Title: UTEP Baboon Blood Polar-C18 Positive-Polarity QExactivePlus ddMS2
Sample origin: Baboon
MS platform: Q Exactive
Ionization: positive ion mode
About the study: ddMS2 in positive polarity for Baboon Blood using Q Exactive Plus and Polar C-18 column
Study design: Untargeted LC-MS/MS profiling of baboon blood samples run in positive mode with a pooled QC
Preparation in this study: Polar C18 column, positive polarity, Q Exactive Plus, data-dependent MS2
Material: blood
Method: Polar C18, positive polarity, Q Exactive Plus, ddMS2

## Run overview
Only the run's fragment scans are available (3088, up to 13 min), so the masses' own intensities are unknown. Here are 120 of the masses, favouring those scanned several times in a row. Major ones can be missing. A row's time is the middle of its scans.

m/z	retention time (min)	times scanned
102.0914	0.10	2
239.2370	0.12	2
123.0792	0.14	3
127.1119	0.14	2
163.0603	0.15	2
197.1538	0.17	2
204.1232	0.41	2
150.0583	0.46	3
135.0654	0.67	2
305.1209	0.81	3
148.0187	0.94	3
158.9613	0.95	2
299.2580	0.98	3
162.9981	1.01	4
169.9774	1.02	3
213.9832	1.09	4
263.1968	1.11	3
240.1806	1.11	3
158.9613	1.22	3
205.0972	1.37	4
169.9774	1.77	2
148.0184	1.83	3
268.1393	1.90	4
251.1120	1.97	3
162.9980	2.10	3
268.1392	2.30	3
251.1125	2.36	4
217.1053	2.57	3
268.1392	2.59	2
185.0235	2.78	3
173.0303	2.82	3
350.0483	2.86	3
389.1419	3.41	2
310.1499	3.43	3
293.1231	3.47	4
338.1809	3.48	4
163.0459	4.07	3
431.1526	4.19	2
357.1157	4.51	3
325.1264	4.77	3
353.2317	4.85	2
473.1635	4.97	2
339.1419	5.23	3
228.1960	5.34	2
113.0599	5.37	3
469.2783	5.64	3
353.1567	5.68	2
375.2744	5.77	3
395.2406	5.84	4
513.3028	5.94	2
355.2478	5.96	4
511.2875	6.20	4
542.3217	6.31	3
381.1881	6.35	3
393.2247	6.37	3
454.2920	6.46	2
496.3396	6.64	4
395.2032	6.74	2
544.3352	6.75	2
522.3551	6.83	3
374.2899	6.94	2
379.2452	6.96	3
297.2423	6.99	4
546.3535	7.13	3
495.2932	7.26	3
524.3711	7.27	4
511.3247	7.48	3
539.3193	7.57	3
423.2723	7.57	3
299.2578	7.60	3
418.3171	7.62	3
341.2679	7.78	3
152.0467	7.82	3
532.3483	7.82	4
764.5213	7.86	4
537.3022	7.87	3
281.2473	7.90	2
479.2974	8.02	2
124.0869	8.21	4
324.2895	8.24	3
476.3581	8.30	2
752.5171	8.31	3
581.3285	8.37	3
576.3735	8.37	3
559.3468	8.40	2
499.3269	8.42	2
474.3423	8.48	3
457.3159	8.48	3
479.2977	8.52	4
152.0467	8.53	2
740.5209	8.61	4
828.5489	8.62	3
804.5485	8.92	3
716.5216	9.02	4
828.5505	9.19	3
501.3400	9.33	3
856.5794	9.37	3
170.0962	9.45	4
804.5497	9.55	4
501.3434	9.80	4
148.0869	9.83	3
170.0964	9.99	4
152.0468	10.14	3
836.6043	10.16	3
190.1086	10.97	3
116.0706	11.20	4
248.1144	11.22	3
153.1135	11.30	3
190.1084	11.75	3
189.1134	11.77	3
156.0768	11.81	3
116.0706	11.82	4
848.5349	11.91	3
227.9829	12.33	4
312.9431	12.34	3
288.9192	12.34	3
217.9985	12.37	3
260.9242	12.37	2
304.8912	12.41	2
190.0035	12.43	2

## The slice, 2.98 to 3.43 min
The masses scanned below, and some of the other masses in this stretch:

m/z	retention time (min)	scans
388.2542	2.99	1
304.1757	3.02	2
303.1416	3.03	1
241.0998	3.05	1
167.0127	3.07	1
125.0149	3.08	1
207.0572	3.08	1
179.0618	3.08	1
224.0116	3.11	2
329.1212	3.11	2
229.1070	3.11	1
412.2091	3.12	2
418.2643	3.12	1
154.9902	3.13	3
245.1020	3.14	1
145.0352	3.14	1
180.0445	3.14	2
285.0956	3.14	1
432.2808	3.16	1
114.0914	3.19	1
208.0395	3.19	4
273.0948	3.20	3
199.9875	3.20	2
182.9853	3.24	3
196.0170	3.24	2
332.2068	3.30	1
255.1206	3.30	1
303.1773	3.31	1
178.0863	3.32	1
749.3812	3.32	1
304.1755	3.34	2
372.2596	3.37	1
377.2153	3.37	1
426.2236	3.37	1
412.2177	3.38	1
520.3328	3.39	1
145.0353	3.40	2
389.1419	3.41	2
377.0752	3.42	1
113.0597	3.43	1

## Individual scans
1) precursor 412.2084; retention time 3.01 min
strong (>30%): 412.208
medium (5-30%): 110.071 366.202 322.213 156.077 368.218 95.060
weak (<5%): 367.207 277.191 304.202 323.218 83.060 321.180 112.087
Losses from the precursor: CO2 to 368.218, CH2O2 to 366.202. Tentative formulas, best first: C19H30N3O7+, score 0.63. If right, neutral C19H29N3O7, [M+H]+. If C19H30N3O7+: assigned ions: 368.218 C18H30N3O5+, 366.202 C18H28N3O5+, 322.213 C17H28N3O3+, 321.180 C17H25N2O4+, 304.202 C17H26N3O2+, 277.191 C16H25N2O2+, 156.077 C6H10N3O2+, 112.087 C5H10N3+, 110.071 C5H8N3+, 95.060 C5H7N2+, 83.060 C4H7N2+. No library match.

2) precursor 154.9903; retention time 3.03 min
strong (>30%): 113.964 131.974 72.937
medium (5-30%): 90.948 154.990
Reads as inorganic or metal-containing ion.

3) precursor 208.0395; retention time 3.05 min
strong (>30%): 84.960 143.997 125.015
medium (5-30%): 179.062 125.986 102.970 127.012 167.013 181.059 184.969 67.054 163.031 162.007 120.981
Likely calcium adduct ion: CaC7H10N3O2+.

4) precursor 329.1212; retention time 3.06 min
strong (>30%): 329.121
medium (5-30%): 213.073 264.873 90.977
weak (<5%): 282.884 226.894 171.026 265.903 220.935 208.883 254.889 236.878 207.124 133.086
Tentative composition C13H22NaO8+. A better scan would help confirm this.

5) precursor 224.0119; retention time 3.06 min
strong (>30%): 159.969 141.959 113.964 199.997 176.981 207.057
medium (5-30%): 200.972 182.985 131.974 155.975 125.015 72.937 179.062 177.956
Reads as inorganic or metal-containing ion.

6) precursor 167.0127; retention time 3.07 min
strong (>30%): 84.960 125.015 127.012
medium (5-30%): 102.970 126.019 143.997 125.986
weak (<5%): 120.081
Likely calcium adduct ion: CaC5H7N2O2+.

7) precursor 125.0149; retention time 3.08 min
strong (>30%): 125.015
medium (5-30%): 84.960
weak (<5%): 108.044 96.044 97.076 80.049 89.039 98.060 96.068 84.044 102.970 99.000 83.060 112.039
Composition C7H6Cl+; not identified further. May be an in-source fragment.

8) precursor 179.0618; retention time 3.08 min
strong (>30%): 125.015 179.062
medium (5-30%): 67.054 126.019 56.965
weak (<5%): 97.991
Tentative composition C11H12Cl+. May be an in-source fragment.
Fragment ions: 179.062 C11H12Cl+ precursor | 125.015 C7H6Cl+ loss of C4H6 | 67.054 C5H7+

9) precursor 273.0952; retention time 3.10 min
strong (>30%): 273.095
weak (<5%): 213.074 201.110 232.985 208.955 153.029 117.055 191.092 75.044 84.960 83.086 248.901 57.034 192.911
C10H18NaO7+; most likely C10H18O7 as [M+Na]+. No structure assigned. A better scan would help confirm this.
Chance of each structure for C10H18O7 [M+Na]+: [2-acetyloxy-3-(2,3-dihydroxypropoxy)propyl] acetate, CC(=O)OCC(COCC(O)CO)OC(C)=O 0.25 | [3-(3-acetyloxy-2-hydroxypropoxy)-2-hydroxypropyl] acetate, CC(=O)OCC(O)COCC(O)COC(C)=O 0.09 | CC(=O)OCC(COC(CO)CO)OC(C)=O (in silico) 0.04 | CC(=O)OCC(CO)OC(CO)COC(C)=O 0.04 | none of these 0.58
Fragment ions: 273.095 C10H18NaO7+ precursor | 213.074 C8H14NaO5+ loss of C2H4O2 | 201.110 C8H18NaO4+ loss of C2O3 | 191.092 C8H15O5+ loss of C2H3NaO2 | 117.055 C5H9O3+ | 83.086 C6H11+ | 75.044 C3H7O2+ | 57.034 C3H5O+

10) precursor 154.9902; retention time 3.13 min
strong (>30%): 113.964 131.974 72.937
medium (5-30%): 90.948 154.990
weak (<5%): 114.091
Reads as inorganic or metal-containing ion.

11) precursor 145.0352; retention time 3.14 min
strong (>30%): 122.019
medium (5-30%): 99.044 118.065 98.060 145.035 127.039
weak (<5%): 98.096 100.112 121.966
By mass alone: 99.044 C5H7O2+. No confident formula. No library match.

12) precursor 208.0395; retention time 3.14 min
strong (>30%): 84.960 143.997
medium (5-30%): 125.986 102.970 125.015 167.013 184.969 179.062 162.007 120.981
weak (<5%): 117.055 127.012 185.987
Likely calcium adduct ion: CaC7H10N3O2+.

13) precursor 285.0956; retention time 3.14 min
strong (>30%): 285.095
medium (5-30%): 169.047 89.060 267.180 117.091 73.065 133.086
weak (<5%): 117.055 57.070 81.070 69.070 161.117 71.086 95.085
Tentative composition C11H18NaO7+. A better scan would help confirm this.
Fragment ions: 285.095 C11H18NaO7+ precursor | 169.047 C6H10NaO4+ | 161.117 C8H17O3+ | 133.086 C6H13O3+ | 117.091 C6H13O2+ | 117.055 C5H9O3+ | 95.085 C7H11+ | 89.060 C4H9O2+ | 81.070 C6H9+ | 73.065 C4H9O+ | 71.086 C5H11+ | 69.070 C5H9+ | 57.070 C4H9+

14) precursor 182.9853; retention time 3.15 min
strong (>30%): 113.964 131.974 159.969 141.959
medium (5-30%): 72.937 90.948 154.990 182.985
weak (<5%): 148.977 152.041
Reads as inorganic or metal-containing ion.

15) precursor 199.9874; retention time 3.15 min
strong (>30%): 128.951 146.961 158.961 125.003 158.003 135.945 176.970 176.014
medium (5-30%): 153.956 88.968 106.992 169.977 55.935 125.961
Likely iron adduct ion: FeC5H8N2O3+.

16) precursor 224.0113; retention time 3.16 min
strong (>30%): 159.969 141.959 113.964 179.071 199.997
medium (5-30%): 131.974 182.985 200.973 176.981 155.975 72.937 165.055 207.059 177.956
Reads as inorganic or metal-containing ion.

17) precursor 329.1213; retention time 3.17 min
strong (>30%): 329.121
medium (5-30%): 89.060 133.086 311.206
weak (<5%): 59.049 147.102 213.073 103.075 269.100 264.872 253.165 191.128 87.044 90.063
Tentative composition C13H22NaO8+. A better scan would help confirm this.
Fragment ions: 329.121 C13H22NaO8+ precursor | 269.100 C11H18NaO6+ loss of C2H4O2 | 213.073 C8H14NaO5+ | 191.128 C9H19O4+ | 147.102 C7H15O3+ | 133.086 C6H13O3+ | 103.075 C5H11O2+ | 89.060 C4H9O2+ | 87.044 C4H7O2+ | 59.049 C3H7O+

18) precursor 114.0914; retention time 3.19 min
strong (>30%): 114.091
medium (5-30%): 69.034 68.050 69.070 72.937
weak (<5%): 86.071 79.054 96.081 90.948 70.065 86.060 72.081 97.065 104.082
Tentatively Caprolactam, OC1=NCCCCC1 (C6H11NO, [M+H]+).
Chance of each structure: Caprolactam, OC1=NCCCCC1 as [M+H]+ 0.66 | Aminocaproic acid, NCCCCCC(=O)O as [M+H-H2O]+ 0.04 | none of these 0.30
Fragment ions: 114.091 C6H12NO+ precursor | 97.065 C6H9O+ loss of NH3 | 96.081 C6H10N+ loss of H2O | 86.060 C4H8NO+ loss of C2H4 | 79.054 C6H7+ loss of H2O + NH3 | 72.081 C4H10N+ loss of C2H2O | 70.065 C4H8N+ loss of C2H4O | 69.070 C5H9+ loss of CH3NO | 69.034 C4H5O+ loss of C2H7N | 68.050 C4H6N+ loss of C2H6O

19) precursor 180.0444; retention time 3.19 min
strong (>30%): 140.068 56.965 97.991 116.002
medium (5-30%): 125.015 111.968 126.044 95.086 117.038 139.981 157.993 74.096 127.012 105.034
No confident formula. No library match.

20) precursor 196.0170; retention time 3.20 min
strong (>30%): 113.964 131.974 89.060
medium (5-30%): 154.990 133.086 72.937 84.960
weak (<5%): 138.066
Likely iron adduct ion: FeC6H10N3O+.

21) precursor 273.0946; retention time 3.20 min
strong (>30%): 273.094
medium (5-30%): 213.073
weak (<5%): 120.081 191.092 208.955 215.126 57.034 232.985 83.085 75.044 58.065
Losses from the precursor: C2H4O2 to 213.073. By mass alone: 120.081 C8H10N+, 83.085 C6H11+, 75.044 C3H7O2+, 58.065 C3H8N+, 57.034 C3H5O+. Often a marker: 120.081 (phenylalanine immonium); isomers are possible. No confident formula. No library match.

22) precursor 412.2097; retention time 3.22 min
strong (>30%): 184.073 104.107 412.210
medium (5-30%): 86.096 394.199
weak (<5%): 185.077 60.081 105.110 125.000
Tentatively the lipid LPC 9:1;O (C17H34NO8P, [M+H]+).
Fragment ions: 412.210 C17H35NO8P+ precursor | 394.199 C17H33NO7P+ loss of H2O | 184.073 C5H15NO4P+ | 125.000 C2H6O4P+ | 104.107 C5H14NO+ | 86.096 C5H12N+ | 60.081 C3H10N+

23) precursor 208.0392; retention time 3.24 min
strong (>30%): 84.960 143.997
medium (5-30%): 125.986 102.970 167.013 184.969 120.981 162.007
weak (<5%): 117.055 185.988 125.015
Likely calcium adduct ion: CaC7H10N3O2+.

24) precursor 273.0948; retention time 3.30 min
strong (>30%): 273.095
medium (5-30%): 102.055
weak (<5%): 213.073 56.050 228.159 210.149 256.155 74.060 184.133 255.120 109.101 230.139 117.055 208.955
Composition C10H18NaO7+; not identified further. A better scan would help confirm this.

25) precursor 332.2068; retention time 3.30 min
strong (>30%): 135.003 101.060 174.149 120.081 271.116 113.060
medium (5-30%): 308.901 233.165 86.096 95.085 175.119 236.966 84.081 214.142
By mass alone: 174.149 C9H20NO2+, 120.081 C8H10N+, 113.060 C6H9O2+, 101.060 C5H9O2+, 95.085 C7H11+, 86.096 C5H12N+, 84.081 C5H10N+. Often a marker: 120.081 (phenylalanine immonium), 86.096 (leucine or isoleucine immonium); isomers are possible. No confident formula. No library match.

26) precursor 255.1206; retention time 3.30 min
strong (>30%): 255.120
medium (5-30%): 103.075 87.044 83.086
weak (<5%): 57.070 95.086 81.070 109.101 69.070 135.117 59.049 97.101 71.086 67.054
C11H20NaO5+; most likely C11H20O5 as [M+Na]+. No structure assigned. A better scan would help confirm this.
Fragment ions: 255.120 C11H20NaO5+ precursor | 135.117 C10H15+ | 109.101 C8H13+ | 103.075 C5H11O2+ | 97.101 C7H13+ | 95.086 C7H11+ | 87.044 C4H7O2+ | 83.086 C6H11+ | 81.070 C6H9+ | 71.086 C5H11+ | 69.070 C5H9+ | 67.054 C5H7+ | 59.049 C3H7O+ | 57.070 C4H9+

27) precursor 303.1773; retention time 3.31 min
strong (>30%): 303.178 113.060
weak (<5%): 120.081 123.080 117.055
By mass alone: 123.080 C8H11O+, 120.081 C8H10N+. No confident formula. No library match.

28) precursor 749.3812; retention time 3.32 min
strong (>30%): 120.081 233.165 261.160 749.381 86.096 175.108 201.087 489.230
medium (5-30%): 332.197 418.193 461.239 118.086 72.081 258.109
C34H53N8O11+; most likely C34H52N8O11 as [M+H]+. No structure assigned. Class: Polypeptides.
Chance of each structure for C34H52N8O11 [M+H]+: CC(C)CC(NC(=O)C(N)Cc1ccccc1)C(=O)NC(C)C(=O)NC(CCC(=O)O)C(=O)NCC(=O)NCC(=O)NCC(=O)NC(C(=O)O)C(C)C (in silico) 0.11 | none of these 0.89
Fragment ions: 749.381 C34H53N8O11+ precursor | 489.230 C19H33N6O9+ | 418.193 C16H28N5O8+ | 332.197 C18H26N3O3+ | 261.160 C15H21N2O2+ | 233.165 C14H21N2O+ | 201.087 C8H13N2O4+ | 175.108 C7H15N2O3+ | 120.081 C8H10N+ | 118.086 C5H12NO2+ | 86.096 C5H12N+ | 72.081 C4H10N+

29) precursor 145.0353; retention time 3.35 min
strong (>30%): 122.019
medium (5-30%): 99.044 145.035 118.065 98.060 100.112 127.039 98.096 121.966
By mass alone: 99.044 C5H7O2+. No confident formula. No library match.

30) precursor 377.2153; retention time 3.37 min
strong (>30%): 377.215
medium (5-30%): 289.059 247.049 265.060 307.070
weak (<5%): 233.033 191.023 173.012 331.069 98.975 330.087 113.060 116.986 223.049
Composition C16H34NaO8+; not identified further. This ion alone may not settle the call.

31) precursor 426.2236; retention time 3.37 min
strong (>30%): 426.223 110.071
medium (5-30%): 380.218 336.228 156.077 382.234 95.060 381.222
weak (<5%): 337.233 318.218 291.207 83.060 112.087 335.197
Tentative composition C20H32N3O7+.
Fragment ions: 426.223 C20H32N3O7+ precursor | 382.234 C19H32N3O5+ loss of CO2 | 380.218 C19H30N3O5+ loss of CH2O2 | 336.228 C18H30N3O3+ loss of C2H2O4 | 335.197 C18H27N2O4+ loss of C2H5NO3 | 318.218 C18H28N3O2+ | 291.207 C17H27N2O2+ | 156.077 C6H10N3O2+ | 112.087 C5H10N3+ | 110.071 C5H8N3+ | 95.060 C5H7N2+ | 83.060 C4H7N2+

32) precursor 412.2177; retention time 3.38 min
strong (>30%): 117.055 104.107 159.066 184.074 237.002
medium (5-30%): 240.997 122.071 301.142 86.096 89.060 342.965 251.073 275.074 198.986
By mass alone: 122.071 C6H8N3+, 117.055 C5H9O3+, 104.107 C5H14NO+, 89.060 C4H9O2+, 86.096 C5H12N+. Often a marker: 104.107 (choline), 89.060 (polyethylene glycol unit); isomers are possible. No confident formula. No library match.

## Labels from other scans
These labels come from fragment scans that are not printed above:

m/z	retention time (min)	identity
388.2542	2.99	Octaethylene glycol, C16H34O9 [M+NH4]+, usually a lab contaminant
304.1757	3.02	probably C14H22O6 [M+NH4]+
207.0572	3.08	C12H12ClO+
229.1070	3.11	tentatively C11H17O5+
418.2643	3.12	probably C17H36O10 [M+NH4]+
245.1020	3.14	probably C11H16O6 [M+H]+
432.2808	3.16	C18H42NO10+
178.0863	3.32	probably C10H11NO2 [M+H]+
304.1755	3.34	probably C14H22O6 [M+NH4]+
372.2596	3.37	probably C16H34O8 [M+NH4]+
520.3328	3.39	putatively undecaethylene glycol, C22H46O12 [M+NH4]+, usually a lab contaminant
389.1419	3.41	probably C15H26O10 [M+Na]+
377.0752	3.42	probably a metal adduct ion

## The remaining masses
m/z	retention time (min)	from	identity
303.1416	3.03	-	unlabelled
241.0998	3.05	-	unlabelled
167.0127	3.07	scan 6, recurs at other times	probably a calcium adduct ion (perhaps background, or a peak's tail)
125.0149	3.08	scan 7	probably C7H6Cl+
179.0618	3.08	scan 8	tentatively C11H12Cl+
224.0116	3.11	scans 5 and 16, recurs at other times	probably an inorganic or metal-containing ion (perhaps background, or a peak's tail)
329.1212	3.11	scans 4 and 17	tentatively C13H22NaO8+
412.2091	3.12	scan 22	tentatively LPC 9:1;O, C17H34NO8P [M+H]+
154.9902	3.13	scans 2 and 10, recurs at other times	probably an inorganic or metal-containing ion (perhaps background, or a peak's tail)
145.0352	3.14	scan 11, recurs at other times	unlabelled (perhaps background, or a peak's tail)
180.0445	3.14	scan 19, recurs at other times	unlabelled (perhaps background, or a peak's tail)
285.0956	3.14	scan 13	tentatively C11H18NaO7+
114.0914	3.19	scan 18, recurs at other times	tentatively Caprolactam, C6H11NO [M+H]+, usually a lab contaminant (perhaps background, or a peak's tail)
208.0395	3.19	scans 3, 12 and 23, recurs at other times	probably a calcium adduct ion (perhaps background, or a peak's tail)
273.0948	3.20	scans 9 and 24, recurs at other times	probably C10H18O7 [M+Na]+ (perhaps background, or a peak's tail)
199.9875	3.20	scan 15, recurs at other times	probably an iron adduct ion (perhaps background, or a peak's tail)
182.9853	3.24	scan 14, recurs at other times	probably an inorganic or metal-containing ion (perhaps background, or a peak's tail)
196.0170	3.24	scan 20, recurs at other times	probably an iron adduct ion (perhaps background, or a peak's tail)
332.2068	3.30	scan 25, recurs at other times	unlabelled (perhaps background, or a peak's tail)
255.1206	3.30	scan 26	probably C11H20O5 [M+Na]+
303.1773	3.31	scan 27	unlabelled
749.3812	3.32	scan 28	probably C34H52N8O11 [M+H]+
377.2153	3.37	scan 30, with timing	probably [M+Na]+ of the molecule that gives 372.2596 (C16H34O8)
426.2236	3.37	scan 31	tentatively C20H32N3O7+
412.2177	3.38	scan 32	unlabelled
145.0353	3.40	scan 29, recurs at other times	unlabelled (perhaps background, or a peak's tail)
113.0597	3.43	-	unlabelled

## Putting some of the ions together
- At 3.37 min, 2 masses probably come from one molecule, C16H34O8: 372.2596 [M+NH4]+ and 377.2153 [M+Na]+.